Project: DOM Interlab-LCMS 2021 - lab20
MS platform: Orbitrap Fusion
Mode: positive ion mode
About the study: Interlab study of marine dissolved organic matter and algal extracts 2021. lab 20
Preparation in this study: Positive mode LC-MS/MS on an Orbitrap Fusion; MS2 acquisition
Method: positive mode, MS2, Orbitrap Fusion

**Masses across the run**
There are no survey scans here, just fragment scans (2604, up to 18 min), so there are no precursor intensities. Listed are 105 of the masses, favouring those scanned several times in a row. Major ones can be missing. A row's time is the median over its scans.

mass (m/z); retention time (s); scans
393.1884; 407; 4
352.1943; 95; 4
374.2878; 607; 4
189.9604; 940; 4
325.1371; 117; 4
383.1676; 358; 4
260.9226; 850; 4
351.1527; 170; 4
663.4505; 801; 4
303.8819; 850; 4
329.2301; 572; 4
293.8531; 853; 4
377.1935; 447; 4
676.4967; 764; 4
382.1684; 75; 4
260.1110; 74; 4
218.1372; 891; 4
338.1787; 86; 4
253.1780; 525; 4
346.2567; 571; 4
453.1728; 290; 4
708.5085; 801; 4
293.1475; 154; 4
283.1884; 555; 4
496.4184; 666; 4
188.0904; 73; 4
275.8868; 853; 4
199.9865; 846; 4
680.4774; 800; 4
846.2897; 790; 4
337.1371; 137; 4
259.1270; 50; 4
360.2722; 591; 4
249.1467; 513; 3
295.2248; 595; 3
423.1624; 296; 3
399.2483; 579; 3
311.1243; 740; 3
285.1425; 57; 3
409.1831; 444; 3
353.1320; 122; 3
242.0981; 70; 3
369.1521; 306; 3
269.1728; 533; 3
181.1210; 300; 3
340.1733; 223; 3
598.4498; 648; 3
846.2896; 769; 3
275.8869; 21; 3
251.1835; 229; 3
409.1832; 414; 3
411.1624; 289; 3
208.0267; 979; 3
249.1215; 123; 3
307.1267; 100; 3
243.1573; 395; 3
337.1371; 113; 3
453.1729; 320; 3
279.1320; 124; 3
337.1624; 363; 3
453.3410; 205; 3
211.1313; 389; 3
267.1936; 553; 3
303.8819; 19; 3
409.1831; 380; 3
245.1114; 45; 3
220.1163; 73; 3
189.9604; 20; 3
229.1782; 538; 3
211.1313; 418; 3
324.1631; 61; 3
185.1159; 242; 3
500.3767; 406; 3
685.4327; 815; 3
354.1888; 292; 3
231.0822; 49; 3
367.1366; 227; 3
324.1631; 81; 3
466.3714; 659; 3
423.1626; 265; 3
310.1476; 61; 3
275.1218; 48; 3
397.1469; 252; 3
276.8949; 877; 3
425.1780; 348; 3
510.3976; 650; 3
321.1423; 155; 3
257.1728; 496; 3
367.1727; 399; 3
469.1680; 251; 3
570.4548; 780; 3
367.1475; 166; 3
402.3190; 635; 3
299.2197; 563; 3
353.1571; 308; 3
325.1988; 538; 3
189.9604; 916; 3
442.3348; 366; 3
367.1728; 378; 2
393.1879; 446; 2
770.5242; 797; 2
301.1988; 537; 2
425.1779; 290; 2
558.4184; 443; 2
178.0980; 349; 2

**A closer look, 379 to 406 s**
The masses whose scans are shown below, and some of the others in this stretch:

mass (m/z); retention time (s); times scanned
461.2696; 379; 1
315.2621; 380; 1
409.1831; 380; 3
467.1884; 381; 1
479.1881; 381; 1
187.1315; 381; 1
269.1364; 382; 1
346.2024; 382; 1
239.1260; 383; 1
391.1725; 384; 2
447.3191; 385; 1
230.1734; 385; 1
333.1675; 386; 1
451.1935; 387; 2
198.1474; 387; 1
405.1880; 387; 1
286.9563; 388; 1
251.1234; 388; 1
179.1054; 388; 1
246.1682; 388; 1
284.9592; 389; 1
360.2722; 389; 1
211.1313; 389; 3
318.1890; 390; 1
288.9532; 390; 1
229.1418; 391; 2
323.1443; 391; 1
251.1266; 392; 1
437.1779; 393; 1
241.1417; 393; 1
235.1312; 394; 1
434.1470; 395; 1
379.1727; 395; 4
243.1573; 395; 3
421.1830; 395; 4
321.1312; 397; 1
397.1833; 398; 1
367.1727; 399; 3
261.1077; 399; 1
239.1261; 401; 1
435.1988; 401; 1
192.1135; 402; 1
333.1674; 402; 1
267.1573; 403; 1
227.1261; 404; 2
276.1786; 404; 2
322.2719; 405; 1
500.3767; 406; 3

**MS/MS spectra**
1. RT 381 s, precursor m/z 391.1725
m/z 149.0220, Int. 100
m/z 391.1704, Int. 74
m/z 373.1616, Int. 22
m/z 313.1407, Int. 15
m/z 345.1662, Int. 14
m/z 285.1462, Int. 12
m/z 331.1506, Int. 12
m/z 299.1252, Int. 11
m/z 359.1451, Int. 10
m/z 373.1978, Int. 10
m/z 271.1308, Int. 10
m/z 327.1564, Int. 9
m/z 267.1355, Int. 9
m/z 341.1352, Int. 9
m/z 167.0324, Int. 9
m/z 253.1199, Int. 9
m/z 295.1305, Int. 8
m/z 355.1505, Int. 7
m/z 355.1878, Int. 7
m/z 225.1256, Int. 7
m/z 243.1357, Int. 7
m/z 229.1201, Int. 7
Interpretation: The ion is C21H27O7+.
Assigned peaks: 391.1704 = C21H27O7+ precursor | 373.1616 = C21H25O6+ (loss of H2O) | 359.1451 = C20H23O6+ (loss of CH4O) | 355.1505 = C21H23O5+ (loss of 2 H2O) | 345.1662 = C20H25O5+ (loss of CH2O2) | 341.1352 = C20H21O5+ | 331.1506 = C19H23O5+ (loss of C2H4O2) | 327.1564 = C20H23O4+ (loss of CH2O2 + H2O) | 313.1407 = C19H21O4+ (loss of C2H6O3) | 299.1252 = C18H19O4+ (loss of C3H8O3) | 295.1305 = C19H19O3+ | 285.1462 = C18H21O3+ (loss of C3H6O4) | 271.1308 = C17H19O3+ (loss of C4H8O4) | 267.1355 = C18H19O2+ (loss of C3H8O5) | 253.1199 = C17H17O2+ (loss of C4H10O5) | 243.1357 = C16H19O2+ (loss of C5H8O5) | 229.1201 = C15H17O2+ (loss of C6H10O5) | 225.1256 = C16H17O+ (loss of C5H10O6) | 167.0324 = C8H7O4+ | 149.0220 = C8H5O3+

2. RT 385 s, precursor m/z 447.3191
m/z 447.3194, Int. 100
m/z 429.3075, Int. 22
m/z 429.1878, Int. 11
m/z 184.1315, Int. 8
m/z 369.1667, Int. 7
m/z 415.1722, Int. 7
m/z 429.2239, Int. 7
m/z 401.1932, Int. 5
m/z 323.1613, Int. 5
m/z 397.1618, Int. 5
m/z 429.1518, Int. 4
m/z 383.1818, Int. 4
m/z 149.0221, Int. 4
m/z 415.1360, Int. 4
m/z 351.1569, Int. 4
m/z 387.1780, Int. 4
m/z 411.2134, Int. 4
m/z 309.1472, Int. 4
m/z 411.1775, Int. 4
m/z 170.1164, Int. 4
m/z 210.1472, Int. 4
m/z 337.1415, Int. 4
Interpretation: Best ion formula, uncertain: C26H43N2O4+.

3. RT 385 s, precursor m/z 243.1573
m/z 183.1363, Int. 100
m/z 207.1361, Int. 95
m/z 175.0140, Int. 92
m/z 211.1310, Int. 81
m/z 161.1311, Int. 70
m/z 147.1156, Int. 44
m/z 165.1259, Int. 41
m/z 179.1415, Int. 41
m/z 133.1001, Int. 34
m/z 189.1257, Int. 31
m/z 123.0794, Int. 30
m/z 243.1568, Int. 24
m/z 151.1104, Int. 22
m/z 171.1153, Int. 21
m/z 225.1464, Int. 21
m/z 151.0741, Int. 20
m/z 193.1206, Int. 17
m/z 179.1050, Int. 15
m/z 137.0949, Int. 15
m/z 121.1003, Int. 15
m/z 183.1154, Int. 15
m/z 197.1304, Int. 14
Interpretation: Ion C13H23O4+, likely [M+H]+ of C13H22O4; structure open.
Assigned peaks: 243.1568 = C13H23O4+ precursor | 225.1464 = C13H21O3+ (loss of H2O) | 211.1310 = C12H19O3+ (loss of CH4O) | 207.1361 = C13H19O2+ (loss of 2 H2O) | 193.1206 = C12H17O2+ | 189.1257 = C13H17O+ (loss of 3 H2O) | 183.1363 = C11H19O2+ (loss of C2H4O2) | 179.1415 = C12H19O+ (loss of CH2O2 + H2O) | 179.1050 = C11H15O2+ | 171.1153 = C13H15+ | 165.1259 = C11H17O+ (loss of C2H6O3) | 161.1311 = C12H17+ | 151.1104 = C10H15O+ (loss of C3H8O3) | 147.1156 = C11H15+ | 137.0949 = C9H13O+ (loss of C4H10O3) | 133.1001 = C10H13+ | 123.0794 = C8H11O+ (loss of C5H12O3) | 121.1003 = C9H13+ (loss of C4H10O4)

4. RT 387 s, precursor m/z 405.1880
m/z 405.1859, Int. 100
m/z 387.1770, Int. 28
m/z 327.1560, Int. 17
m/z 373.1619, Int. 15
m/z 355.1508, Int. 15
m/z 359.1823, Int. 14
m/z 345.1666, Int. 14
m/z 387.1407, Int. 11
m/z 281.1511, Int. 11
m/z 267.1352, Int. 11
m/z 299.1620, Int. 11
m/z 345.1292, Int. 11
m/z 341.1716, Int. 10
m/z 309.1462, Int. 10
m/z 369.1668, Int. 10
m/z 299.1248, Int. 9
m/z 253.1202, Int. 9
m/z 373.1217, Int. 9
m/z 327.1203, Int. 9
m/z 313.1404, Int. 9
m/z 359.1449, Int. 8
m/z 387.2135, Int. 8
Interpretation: The ion is C22H29O7+. Likely class: Prenol lipids.
Assigned peaks: 405.1859 = C22H29O7+ precursor | 387.1770 = C22H27O6+ (loss of H2O) | 373.1619 = C21H25O6+ (loss of CH4O) | 369.1668 = C22H25O5+ (loss of 2 H2O) | 359.1823 = C21H27O5+ (loss of CH2O2) | 359.1449 = C20H23O6+ (loss of C2H6O) | 355.1508 = C21H23O5+ | 345.1666 = C20H25O5+ (loss of C2H4O2) | 345.1292 = C19H21O6+ (loss of C3H8O) | 341.1716 = C21H25O4+ (loss of CH2O2 + H2O) | 327.1560 = C20H23O4+ (loss of C2H6O3) | 327.1203 = C19H19O5+ | 313.1404 = C19H21O4+ (loss of C3H8O3) | 309.1462 = C20H21O3+ | 299.1620 = C19H23O3+ (loss of C3H6O4) | 299.1248 = C18H19O4+ (loss of C4H10O3) | 281.1511 = C19H21O2+ (loss of C3H8O5) | 267.1352 = C18H19O2+ (loss of C4H10O5) | 253.1202 = C17H17O2+ (loss of C5H12O5)

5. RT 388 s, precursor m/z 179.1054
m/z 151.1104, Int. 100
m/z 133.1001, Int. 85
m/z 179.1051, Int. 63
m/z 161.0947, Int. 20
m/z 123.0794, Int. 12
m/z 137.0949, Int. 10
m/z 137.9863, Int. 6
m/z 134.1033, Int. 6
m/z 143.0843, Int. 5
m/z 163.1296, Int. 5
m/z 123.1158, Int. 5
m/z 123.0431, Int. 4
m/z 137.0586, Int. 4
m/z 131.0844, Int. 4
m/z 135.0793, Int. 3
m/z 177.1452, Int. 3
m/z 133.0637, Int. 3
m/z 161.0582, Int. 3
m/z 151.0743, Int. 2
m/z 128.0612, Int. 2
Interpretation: The ion is C11H15O2+.
Assigned peaks: 179.1051 = C11H15O2+ precursor | 161.0947 = C11H13O+ (loss of H2O) | 151.1104 = C10H15O+ (loss of CO) | 143.0843 = C11H11+ (loss of 2 H2O) | 137.0949 = C9H13O+ (loss of C2H2O) | 133.1001 = C10H13+ (loss of CH2O2) | 123.1158 = C9H15+ (loss of C2O2) | 123.0794 = C8H11O+ (loss of C3H4O) | 123.0431 = C7H7O2+ (loss of C4H8)

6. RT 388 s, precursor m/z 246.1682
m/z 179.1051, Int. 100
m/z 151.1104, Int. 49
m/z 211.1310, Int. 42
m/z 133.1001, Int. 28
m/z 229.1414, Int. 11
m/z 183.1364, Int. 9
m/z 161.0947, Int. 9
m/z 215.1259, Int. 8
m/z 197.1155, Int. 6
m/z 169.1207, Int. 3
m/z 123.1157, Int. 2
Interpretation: The ion is C12H24NO4+.
Assigned peaks: 229.1414 = C12H21O4+ (loss of NH3) | 215.1259 = C11H19O4+ (loss of CH5N) | 211.1310 = C12H19O3+ (loss of H2O + NH3) | 197.1155 = C11H17O3+ | 183.1364 = C11H19O2+ (loss of CH5NO2) | 179.1051 = C11H15O2+ | 161.0947 = C11H13O+ | 151.1104 = C10H15O+ | 133.1001 = C10H13+

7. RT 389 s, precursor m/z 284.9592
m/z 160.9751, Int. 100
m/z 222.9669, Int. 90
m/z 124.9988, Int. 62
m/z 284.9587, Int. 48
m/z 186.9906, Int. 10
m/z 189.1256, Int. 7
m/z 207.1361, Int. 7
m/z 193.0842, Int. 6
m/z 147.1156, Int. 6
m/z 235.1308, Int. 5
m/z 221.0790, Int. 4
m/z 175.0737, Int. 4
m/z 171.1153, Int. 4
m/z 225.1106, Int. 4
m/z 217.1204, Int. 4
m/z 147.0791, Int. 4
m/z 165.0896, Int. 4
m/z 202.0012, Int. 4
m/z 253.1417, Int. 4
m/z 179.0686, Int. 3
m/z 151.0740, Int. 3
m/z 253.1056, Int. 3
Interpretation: Ion C6H13Cl3O4P+, likely [M+H]+ of C6H12Cl3O4P; structure open.

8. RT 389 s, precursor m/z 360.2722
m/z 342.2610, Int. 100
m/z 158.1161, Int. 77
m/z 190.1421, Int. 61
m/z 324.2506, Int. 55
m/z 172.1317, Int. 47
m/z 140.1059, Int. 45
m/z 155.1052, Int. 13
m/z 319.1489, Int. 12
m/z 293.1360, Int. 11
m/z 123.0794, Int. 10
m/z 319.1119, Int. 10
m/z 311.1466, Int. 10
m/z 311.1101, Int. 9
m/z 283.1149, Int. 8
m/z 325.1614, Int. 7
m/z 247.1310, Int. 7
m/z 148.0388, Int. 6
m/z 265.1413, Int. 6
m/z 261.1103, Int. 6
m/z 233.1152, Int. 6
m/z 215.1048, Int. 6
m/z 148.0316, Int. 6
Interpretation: Ion C19H38NO5+, likely [M+H]+ of C19H37NO5; structure open.
Assigned peaks: 342.2610 = C19H36NO4+ (loss of H2O) | 324.2506 = C19H34NO3+ (loss of 2 H2O) | 190.1421 = C9H20NO3+ (loss of C10H18O2) | 172.1317 = C9H18NO2+ (loss of C10H20O3) | 158.1161 = C8H16NO2+ | 155.1052 = C9H15O2+ | 140.1059 = C8H14NO+ | 123.0794 = C8H11O+

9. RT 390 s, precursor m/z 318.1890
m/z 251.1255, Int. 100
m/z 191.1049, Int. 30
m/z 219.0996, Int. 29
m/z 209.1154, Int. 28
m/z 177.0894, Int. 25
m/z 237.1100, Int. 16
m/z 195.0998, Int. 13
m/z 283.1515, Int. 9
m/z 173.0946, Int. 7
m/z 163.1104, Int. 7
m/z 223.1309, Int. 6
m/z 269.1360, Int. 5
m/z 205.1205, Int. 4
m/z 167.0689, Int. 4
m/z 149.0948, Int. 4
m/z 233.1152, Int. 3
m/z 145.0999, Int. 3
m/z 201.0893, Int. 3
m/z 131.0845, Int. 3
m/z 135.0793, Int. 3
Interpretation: Ion C15H28NO6+, likely [M+NH4]+ of C15H24O6; structure open.
Assigned peaks: 283.1515 = C15H23O5+ (loss of H2O + NH3) | 269.1360 = C14H21O5+ | 251.1255 = C14H19O4+ | 237.1100 = C13H17O4+ | 223.1309 = C13H19O3+ | 219.0996 = C13H15O3+ | 209.1154 = C12H17O3+ | 205.1205 = C13H17O2+ | 191.1049 = C12H15O2+ | 173.0946 = C12H13O+ | 163.1104 = C11H15O+

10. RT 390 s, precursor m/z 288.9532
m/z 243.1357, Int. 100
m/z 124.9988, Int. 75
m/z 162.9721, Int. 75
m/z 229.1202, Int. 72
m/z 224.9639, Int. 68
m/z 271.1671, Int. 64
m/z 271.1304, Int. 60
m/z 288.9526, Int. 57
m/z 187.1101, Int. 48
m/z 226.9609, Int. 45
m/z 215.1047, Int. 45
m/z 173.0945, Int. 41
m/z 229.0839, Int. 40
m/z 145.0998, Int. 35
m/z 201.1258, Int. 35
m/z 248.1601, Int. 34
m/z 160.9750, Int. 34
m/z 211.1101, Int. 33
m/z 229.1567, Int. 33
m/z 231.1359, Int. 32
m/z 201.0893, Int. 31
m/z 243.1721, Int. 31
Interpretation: No annotation.

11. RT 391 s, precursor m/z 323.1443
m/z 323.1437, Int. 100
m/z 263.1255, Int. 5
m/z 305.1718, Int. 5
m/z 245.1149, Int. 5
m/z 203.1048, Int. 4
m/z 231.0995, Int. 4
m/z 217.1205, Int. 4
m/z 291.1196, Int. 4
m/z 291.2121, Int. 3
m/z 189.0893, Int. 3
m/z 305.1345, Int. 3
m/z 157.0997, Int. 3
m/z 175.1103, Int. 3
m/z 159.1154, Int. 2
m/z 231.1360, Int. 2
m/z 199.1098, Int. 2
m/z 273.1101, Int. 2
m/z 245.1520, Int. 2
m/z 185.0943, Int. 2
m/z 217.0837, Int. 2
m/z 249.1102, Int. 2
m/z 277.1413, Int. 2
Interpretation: Comes out with scan 9, and the two masses fit one molecule, C15H24O6, as [M+NH4]+ there and [M+Na]+ here. The ion is then C15H24NaO6+.
Assigned peaks: 323.1437 = C15H24NaO6+ precursor | 263.1255 = C15H19O4+ | 249.1102 = C14H17O4+ | 245.1149 = C15H17O3+ | 231.1360 = C15H19O2+ | 231.0995 = C14H15O3+ | 217.1205 = C14H17O2+ | 217.0837 = C13H13O3+ | 203.1048 = C13H15O2+ | 199.1098 = C14H15O+ | 189.0893 = C12H13O2+ | 185.0943 = C13H13O+ | 175.1103 = C12H15O+ | 159.1154 = C12H15+ | 157.0997 = C12H13+

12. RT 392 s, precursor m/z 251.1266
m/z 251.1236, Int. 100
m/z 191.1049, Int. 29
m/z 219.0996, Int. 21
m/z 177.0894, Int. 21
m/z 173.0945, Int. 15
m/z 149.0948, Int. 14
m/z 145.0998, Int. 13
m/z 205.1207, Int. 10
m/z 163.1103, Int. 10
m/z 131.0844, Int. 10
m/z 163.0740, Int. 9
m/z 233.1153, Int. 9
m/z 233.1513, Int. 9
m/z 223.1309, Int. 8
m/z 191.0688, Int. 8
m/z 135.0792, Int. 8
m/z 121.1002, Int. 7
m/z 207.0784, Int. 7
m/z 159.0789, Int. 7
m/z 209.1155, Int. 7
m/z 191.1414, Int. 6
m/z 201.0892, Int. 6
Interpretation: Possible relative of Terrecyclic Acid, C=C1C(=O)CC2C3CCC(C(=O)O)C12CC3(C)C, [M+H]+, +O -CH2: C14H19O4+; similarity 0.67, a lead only. Formula candidates: C14H19O4+ 0.87. If right, neutral C14H18O4, [M+H]+. Assuming C14H19O4+: assigned ions: 233.1153 C14H17O3+, 223.1309 C13H19O3+, 219.0996 C13H15O3+, 209.1155 C12H17O3+, 205.1207 C13H17O2+, 201.0892 C13H13O2+, 191.1049 C12H15O2+, 191.0688 C11H11O3+, 177.0894 C11H13O2+, 173.0945 C12H13O+, 163.1103 C11H15O+, 163.0740 C10H11O2+, 159.0789 C11H11O+, 149.0948 C10H13O+, 145.0998 C11H13+, 135.0792 C9H11O+, 131.0844 C10H11+, 121.1002 C9H13+. Mass differences fit H2O to 233.1153, CH4O to 219.0996, CH2O2 to 205.1207, C2H4O2 to 191.1049.

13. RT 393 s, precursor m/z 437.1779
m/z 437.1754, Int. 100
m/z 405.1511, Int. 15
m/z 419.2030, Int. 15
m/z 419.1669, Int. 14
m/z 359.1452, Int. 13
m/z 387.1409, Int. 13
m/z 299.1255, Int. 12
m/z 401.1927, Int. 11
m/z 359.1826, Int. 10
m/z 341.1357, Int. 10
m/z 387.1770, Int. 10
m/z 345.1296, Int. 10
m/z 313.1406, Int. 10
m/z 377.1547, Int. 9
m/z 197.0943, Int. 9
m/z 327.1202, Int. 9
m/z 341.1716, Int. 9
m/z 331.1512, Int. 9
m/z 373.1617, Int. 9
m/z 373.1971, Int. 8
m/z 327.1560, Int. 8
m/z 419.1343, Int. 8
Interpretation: Ion C22H29O9+, likely [M+H]+ of C22H28O9; structure open.
Assigned peaks: 437.1754 = C22H29O9+ precursor | 419.1669 = C22H27O8+ (loss of H2O) | 405.1511 = C21H25O8+ (loss of CH4O) | 387.1409 = C21H23O7+ | 373.1617 = C21H25O6+ (loss of CH2O2 + H2O) | 359.1826 = C21H27O5+ (loss of CH2O4) | 359.1452 = C20H23O6+ (loss of C2H6O3) | 345.1296 = C19H21O6+ (loss of C3H8O3) | 341.1716 = C21H25O4+ (loss of CH4O5) | 341.1357 = C20H21O5+ | 331.1512 = C19H23O5+ (loss of C3H6O4) | 327.1560 = C20H23O4+ (loss of C2H6O5) | 327.1202 = C19H19O5+ | 313.1406 = C19H21O4+ (loss of C3H8O5) | 299.1255 = C18H19O4+ (loss of C4H10O5) | 197.0943 = C14H13O+

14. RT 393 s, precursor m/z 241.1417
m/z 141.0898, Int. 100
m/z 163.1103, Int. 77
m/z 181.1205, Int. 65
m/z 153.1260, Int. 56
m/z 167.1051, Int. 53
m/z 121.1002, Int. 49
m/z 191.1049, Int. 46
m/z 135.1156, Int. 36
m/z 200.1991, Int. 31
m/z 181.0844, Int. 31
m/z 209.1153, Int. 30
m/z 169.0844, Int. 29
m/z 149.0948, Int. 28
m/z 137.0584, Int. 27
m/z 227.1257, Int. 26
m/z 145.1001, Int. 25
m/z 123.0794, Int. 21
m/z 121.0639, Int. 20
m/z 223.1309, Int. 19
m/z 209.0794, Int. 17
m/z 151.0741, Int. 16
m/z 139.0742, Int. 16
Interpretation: Ion C13H21O4+, likely [M+H]+ of C13H20O4; structure open.
Assigned peaks: 227.1257 = C12H19O4+ (loss of CH2) | 223.1309 = C13H19O3+ (loss of H2O) | 209.1153 = C12H17O3+ (loss of CH4O) | 191.1049 = C12H15O2+ | 181.1205 = C11H17O2+ (loss of C2H4O2) | 181.0844 = C10H13O3+ (loss of C3H8O) | 169.0844 = C9H13O3+ (loss of C4H8O) | 167.1051 = C10H15O2+ (loss of C3H6O2) | 163.1103 = C11H15O+ (loss of C2H6O3) | 153.1260 = C10H17O+ (loss of C3H4O3) | 151.0741 = C9H11O2+ (loss of C4H10O2) | 149.0948 = C10H13O+ (loss of C3H8O3) | 145.1001 = C11H13+ | 141.0898 = C8H13O2+ (loss of C5H8O2) | 139.0742 = C8H11O2+ (loss of C5H10O2) | 137.0584 = C8H9O2+ (loss of C5H12O2) | 135.1156 = C10H15+ (loss of C3H6O4) | 123.0794 = C8H11O+ (loss of C5H10O3) | 121.1002 = C9H13+ (loss of C4H8O4) | 121.0639 = C8H9O+ (loss of C5H12O3)

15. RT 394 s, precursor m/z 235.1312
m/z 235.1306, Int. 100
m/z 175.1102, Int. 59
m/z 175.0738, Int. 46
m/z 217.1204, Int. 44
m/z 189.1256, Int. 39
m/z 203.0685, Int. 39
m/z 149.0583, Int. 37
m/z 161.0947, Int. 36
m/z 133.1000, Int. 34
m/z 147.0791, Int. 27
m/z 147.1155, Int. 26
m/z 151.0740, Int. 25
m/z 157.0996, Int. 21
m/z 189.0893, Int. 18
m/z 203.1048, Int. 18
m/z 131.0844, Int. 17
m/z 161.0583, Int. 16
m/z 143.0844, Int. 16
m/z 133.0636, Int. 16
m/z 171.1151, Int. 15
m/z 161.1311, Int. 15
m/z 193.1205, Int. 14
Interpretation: The ion is C14H19O3+.
Assigned peaks: 235.1306 = C14H19O3+ precursor | 217.1204 = C14H17O2+ (loss of H2O) | 203.1048 = C13H15O2+ (loss of CH4O) | 193.1205 = C12H17O2+ (loss of C2H2O) | 189.1256 = C13H17O+ (loss of CH2O2) | 189.0893 = C12H13O2+ (loss of C2H6O) | 175.1102 = C12H15O+ (loss of C2H4O2) | 175.0738 = C11H11O2+ (loss of C3H8O) | 171.1151 = C13H15+ (loss of CH2O2 + H2O) | 161.1311 = C12H17+ (loss of C2H2O3) | 161.0947 = C11H13O+ (loss of C3H6O2) | 161.0583 = C10H9O2+ (loss of C4H10O) | 157.0996 = C12H13+ (loss of C2H6O3) | 151.0740 = C9H11O2+ (loss of C5H8O) | 149.0583 = C9H9O2+ (loss of C5H10O) | 147.1155 = C11H15+ (loss of C3H4O3) | 147.0791 = C10H11O+ (loss of C4H8O2) | 143.0844 = C11H11+ (loss of C3H8O3) | 133.1000 = C10H13+ (loss of C4H6O3) | 133.0636 = C9H9O+ (loss of C5H10O2) | 131.0844 = C10H11+ (loss of C4H8O3)

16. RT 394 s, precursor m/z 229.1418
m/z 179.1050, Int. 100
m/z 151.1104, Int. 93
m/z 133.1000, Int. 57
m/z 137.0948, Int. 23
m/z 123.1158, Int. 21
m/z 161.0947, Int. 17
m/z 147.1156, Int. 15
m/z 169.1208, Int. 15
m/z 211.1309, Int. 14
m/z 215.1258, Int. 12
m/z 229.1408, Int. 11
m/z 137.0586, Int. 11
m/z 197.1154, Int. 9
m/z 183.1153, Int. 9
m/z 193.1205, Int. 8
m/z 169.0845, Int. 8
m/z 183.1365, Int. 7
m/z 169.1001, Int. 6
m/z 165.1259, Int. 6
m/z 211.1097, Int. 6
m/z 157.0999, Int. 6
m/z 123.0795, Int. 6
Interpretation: Ion C12H21O4+, likely [M+H]+ of C12H20O4; structure open.
Assigned peaks: 229.1408 = C12H21O4+ precursor | 215.1258 = C11H19O4+ (loss of CH2) | 211.1309 = C12H19O3+ (loss of H2O) | 197.1154 = C11H17O3+ (loss of CH4O) | 193.1205 = C12H17O2+ (loss of 2 H2O) | 183.1365 = C11H19O2+ (loss of CH2O2) | 179.1050 = C11H15O2+ | 169.1208 = C10H17O2+ (loss of C2H4O2) | 169.0845 = C9H13O3+ (loss of C3H8O) | 165.1259 = C11H17O+ (loss of CH2O2 + H2O) | 161.0947 = C11H13O+ | 157.0999 = C12H13+ | 151.1104 = C10H15O+ (loss of C2H6O3) | 147.1156 = C11H15+ | 137.0948 = C9H13O+ (loss of C3H8O3) | 133.1000 = C10H13+ | 123.1158 = C9H15+ (loss of C3H6O4) | 123.0795 = C8H11O+ (loss of C4H10O3)

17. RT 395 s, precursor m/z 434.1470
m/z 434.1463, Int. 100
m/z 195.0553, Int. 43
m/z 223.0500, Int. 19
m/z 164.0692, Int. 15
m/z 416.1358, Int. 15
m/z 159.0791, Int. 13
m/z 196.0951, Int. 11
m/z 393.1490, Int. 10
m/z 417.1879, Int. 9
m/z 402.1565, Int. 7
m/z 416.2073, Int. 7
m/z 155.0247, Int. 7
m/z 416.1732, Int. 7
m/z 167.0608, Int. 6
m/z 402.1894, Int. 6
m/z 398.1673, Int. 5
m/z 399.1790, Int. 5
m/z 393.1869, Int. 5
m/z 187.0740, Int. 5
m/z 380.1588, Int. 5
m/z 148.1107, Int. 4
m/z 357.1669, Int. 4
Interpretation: Mass differences fit H2O to 416.1358. Fragments with one fitting formula: 148.1107 C10H14N+.

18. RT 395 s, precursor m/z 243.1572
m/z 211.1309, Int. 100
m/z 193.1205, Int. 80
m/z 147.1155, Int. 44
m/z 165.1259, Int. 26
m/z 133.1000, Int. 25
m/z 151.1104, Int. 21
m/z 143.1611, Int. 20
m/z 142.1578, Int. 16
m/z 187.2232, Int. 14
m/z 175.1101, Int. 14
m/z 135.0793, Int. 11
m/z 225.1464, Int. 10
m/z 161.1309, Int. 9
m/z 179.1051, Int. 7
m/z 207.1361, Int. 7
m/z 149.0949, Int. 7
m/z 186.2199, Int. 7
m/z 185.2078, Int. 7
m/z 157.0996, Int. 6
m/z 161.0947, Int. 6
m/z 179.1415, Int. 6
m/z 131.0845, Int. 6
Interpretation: Ion C13H23O4+, likely [M+H]+ of C13H22O4; structure open.
Assigned peaks: 225.1464 = C13H21O3+ (loss of H2O) | 211.1309 = C12H19O3+ (loss of CH4O) | 207.1361 = C13H19O2+ (loss of 2 H2O) | 193.1205 = C12H17O2+ | 179.1415 = C12H19O+ (loss of CH2O2 + H2O) | 179.1051 = C11H15O2+ | 175.1101 = C12H15O+ | 165.1259 = C11H17O+ (loss of C2H6O3) | 161.1309 = C12H17+ | 161.0947 = C11H13O+ | 157.0996 = C12H13+ | 151.1104 = C10H15O+ (loss of C3H8O3) | 149.0949 = C10H13O+ | 147.1155 = C11H15+ | 133.1000 = C10H13+ | 131.0845 = C10H11+

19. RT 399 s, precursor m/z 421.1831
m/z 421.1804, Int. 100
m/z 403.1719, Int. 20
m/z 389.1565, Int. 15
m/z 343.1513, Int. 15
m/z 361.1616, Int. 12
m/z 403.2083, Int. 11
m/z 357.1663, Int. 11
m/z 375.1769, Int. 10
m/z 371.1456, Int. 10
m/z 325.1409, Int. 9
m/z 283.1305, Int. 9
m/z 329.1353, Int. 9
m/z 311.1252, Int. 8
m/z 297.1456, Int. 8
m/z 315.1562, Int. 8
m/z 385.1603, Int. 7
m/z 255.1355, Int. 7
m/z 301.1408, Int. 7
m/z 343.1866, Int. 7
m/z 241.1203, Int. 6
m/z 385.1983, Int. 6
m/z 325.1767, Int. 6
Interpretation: Ion C22H29O8+, likely [M+H]+ of C22H28O8; structure open.
Assigned peaks: 421.1804 = C22H29O8+ precursor | 403.1719 = C22H27O7+ (loss of H2O) | 389.1565 = C21H25O7+ (loss of CH4O) | 385.1603 = C22H25O6+ (loss of 2 H2O) | 375.1769 = C21H27O6+ (loss of CH2O2) | 371.1456 = C21H23O6+ | 361.1616 = C20H25O6+ (loss of C2H4O2) | 357.1663 = C21H25O5+ (loss of CH2O2 + H2O) | 343.1866 = C21H27O4+ (loss of CH2O4) | 343.1513 = C20H23O5+ (loss of C2H6O3) | 329.1353 = C19H21O5+ (loss of C3H8O3) | 325.1767 = C21H25O3+ (loss of CH4O5) | 325.1409 = C20H21O4+ | 315.1562 = C19H23O4+ (loss of C3H6O4) | 311.1252 = C19H19O4+ | 301.1408 = C18H21O4+ (loss of C4H8O4) | 297.1456 = C19H21O3+ (loss of C3H8O5) | 283.1305 = C18H19O3+ (loss of C4H10O5) | 255.1355 = C17H19O2+ (loss of C5H10O6) | 241.1203 = C16H17O2+ (loss of C6H12O6)

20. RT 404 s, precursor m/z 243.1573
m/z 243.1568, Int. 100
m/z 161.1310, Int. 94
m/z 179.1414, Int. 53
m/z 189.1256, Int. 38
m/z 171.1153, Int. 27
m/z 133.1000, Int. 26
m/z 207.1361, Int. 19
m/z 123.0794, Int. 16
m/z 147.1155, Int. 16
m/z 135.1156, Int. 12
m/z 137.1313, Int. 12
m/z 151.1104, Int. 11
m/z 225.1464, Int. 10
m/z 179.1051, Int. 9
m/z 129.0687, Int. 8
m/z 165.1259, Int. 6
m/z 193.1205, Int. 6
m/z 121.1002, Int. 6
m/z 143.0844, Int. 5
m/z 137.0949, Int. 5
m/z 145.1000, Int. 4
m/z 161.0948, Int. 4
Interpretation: Ion C13H23O4+, likely [M+H]+ of C13H22O4; structure open.
Assigned peaks: 243.1568 = C13H23O4+ precursor | 225.1464 = C13H21O3+ (loss of H2O) | 207.1361 = C13H19O2+ (loss of 2 H2O) | 193.1205 = C12H17O2+ | 189.1256 = C13H17O+ (loss of 3 H2O) | 179.1414 = C12H19O+ (loss of CH2O2 + H2O) | 179.1051 = C11H15O2+ | 171.1153 = C13H15+ | 165.1259 = C11H17O+ (loss of C2H6O3) | 161.1310 = C12H17+ | 151.1104 = C10H15O+ (loss of C3H8O3) | 147.1155 = C11H15+ | 145.1000 = C11H13+ | 143.0844 = C11H11+ | 137.1313 = C10H17+ (loss of C3H6O4) | 137.0949 = C9H13O+ (loss of C4H10O3) | 135.1156 = C10H15+ (loss of C3H8O4) | 133.1000 = C10H13+ | 129.0687 = C10H9+ | 123.0794 = C8H11O+ (loss of C5H12O3) | 121.1002 = C9H13+ (loss of C4H10O4)

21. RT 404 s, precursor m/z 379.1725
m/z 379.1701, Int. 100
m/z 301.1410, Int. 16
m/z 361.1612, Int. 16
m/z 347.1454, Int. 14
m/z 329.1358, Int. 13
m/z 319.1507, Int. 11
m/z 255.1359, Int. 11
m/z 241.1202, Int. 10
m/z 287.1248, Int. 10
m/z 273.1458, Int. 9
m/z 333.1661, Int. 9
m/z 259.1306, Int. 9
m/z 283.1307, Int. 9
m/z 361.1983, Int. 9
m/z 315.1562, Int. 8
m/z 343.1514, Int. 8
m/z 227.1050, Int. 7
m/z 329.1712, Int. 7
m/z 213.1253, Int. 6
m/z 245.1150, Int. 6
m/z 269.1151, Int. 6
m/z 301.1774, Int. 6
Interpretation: Ion C20H27O7+, likely [M+H]+ of C20H26O7; structure open.
Assigned peaks: 379.1701 = C20H27O7+ precursor | 361.1612 = C20H25O6+ (loss of H2O) | 347.1454 = C19H23O6+ (loss of CH4O) | 343.1514 = C20H23O5+ (loss of 2 H2O) | 333.1661 = C19H25O5+ (loss of CH2O2) | 329.1358 = C19H21O5+ | 319.1507 = C18H23O5+ (loss of C2H4O2) | 315.1562 = C19H23O4+ (loss of CH2O2 + H2O) | 301.1774 = C19H25O3+ (loss of CH2O4) | 301.1410 = C18H21O4+ (loss of C2H6O3) | 287.1248 = C17H19O4+ (loss of C3H8O3) | 283.1307 = C18H19O3+ | 273.1458 = C17H21O3+ (loss of C3H6O4) | 269.1151 = C17H17O3+ | 259.1306 = C16H19O3+ (loss of C4H8O4) | 255.1359 = C17H19O2+ (loss of C3H8O5) | 245.1150 = C15H17O3+ (loss of C5H10O4) | 241.1202 = C16H17O2+ (loss of C4H10O5) | 227.1050 = C15H15O2+ (loss of C5H12O5) | 213.1253 = C15H17O+ (loss of C5H10O6)

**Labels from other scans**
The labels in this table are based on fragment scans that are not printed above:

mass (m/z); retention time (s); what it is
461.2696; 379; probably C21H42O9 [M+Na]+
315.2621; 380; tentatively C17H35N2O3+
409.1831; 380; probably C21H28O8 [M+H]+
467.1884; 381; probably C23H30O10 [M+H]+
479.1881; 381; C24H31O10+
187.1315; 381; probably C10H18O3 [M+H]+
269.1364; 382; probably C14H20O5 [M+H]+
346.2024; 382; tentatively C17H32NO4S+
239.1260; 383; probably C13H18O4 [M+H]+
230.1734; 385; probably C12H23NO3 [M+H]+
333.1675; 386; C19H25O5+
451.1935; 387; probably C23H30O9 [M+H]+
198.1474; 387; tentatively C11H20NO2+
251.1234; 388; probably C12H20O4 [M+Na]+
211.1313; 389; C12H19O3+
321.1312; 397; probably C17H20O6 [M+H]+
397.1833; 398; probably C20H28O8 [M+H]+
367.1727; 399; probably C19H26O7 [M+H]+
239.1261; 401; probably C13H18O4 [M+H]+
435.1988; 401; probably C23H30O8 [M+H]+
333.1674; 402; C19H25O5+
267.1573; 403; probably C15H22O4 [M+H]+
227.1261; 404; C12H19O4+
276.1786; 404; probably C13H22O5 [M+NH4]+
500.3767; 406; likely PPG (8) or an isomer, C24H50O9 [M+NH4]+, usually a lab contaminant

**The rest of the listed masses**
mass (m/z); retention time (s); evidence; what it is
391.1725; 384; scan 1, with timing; probably [M+H-H2O]+ of the molecule that gives 409.1831 (C21H28O8)
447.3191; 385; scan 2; tentatively C26H43N2O4+
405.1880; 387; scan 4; C22H29O7+
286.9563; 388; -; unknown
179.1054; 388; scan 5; C11H15O2+
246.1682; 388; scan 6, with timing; probably [M+NH4]+ of the molecule that gives 251.1234 (C12H20O4)
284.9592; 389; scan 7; probably C6H12Cl3O4P [M+H]+
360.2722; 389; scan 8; probably C19H37NO5 [M+H]+
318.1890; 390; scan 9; probably C15H24O6 [M+NH4]+
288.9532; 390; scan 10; unknown
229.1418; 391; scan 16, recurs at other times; probably C12H20O4 [M+H]+ (perhaps background, or a peak's tail)
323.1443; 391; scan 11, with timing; probably [M+Na]+ of the molecule that gives 318.1890 (C15H24O6)
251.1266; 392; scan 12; unknown
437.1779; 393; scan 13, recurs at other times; probably C22H28O9 [M+H]+ (perhaps background, or a peak's tail)
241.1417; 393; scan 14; probably C13H20O4 [M+H]+
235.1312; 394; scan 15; C14H19O3+
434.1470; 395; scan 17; unknown
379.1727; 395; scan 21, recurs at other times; probably C20H26O7 [M+H]+ (perhaps background, or a peak's tail)
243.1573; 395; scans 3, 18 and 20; probably C13H22O4 [M+H]+
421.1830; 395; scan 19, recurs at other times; probably C22H28O8 [M+H]+ (perhaps background, or a peak's tail)
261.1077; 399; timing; probably [M+Na]+ of the molecule that gives 239.1261 (C13H18O4)
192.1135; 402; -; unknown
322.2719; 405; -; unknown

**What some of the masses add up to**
- At 380 s, 2 masses probably come from one molecule, C21H28O8: 409.1831 [M+H]+ and 391.1725 [M+H-H2O]+.
- At 388 s, 2 masses probably come from one molecule, C12H20O4: 251.1234 [M+Na]+ and 246.1682 [M+NH4]+.
- At 390 s, 2 masses probably come from one molecule, C15H24O6: 318.1890 [M+NH4]+ and 323.1443 [M+Na]+.
- At 401 s, 2 masses probably come from one molecule, C13H18O4: 239.1261 [M+H]+ and 261.1077 [M+Na]+.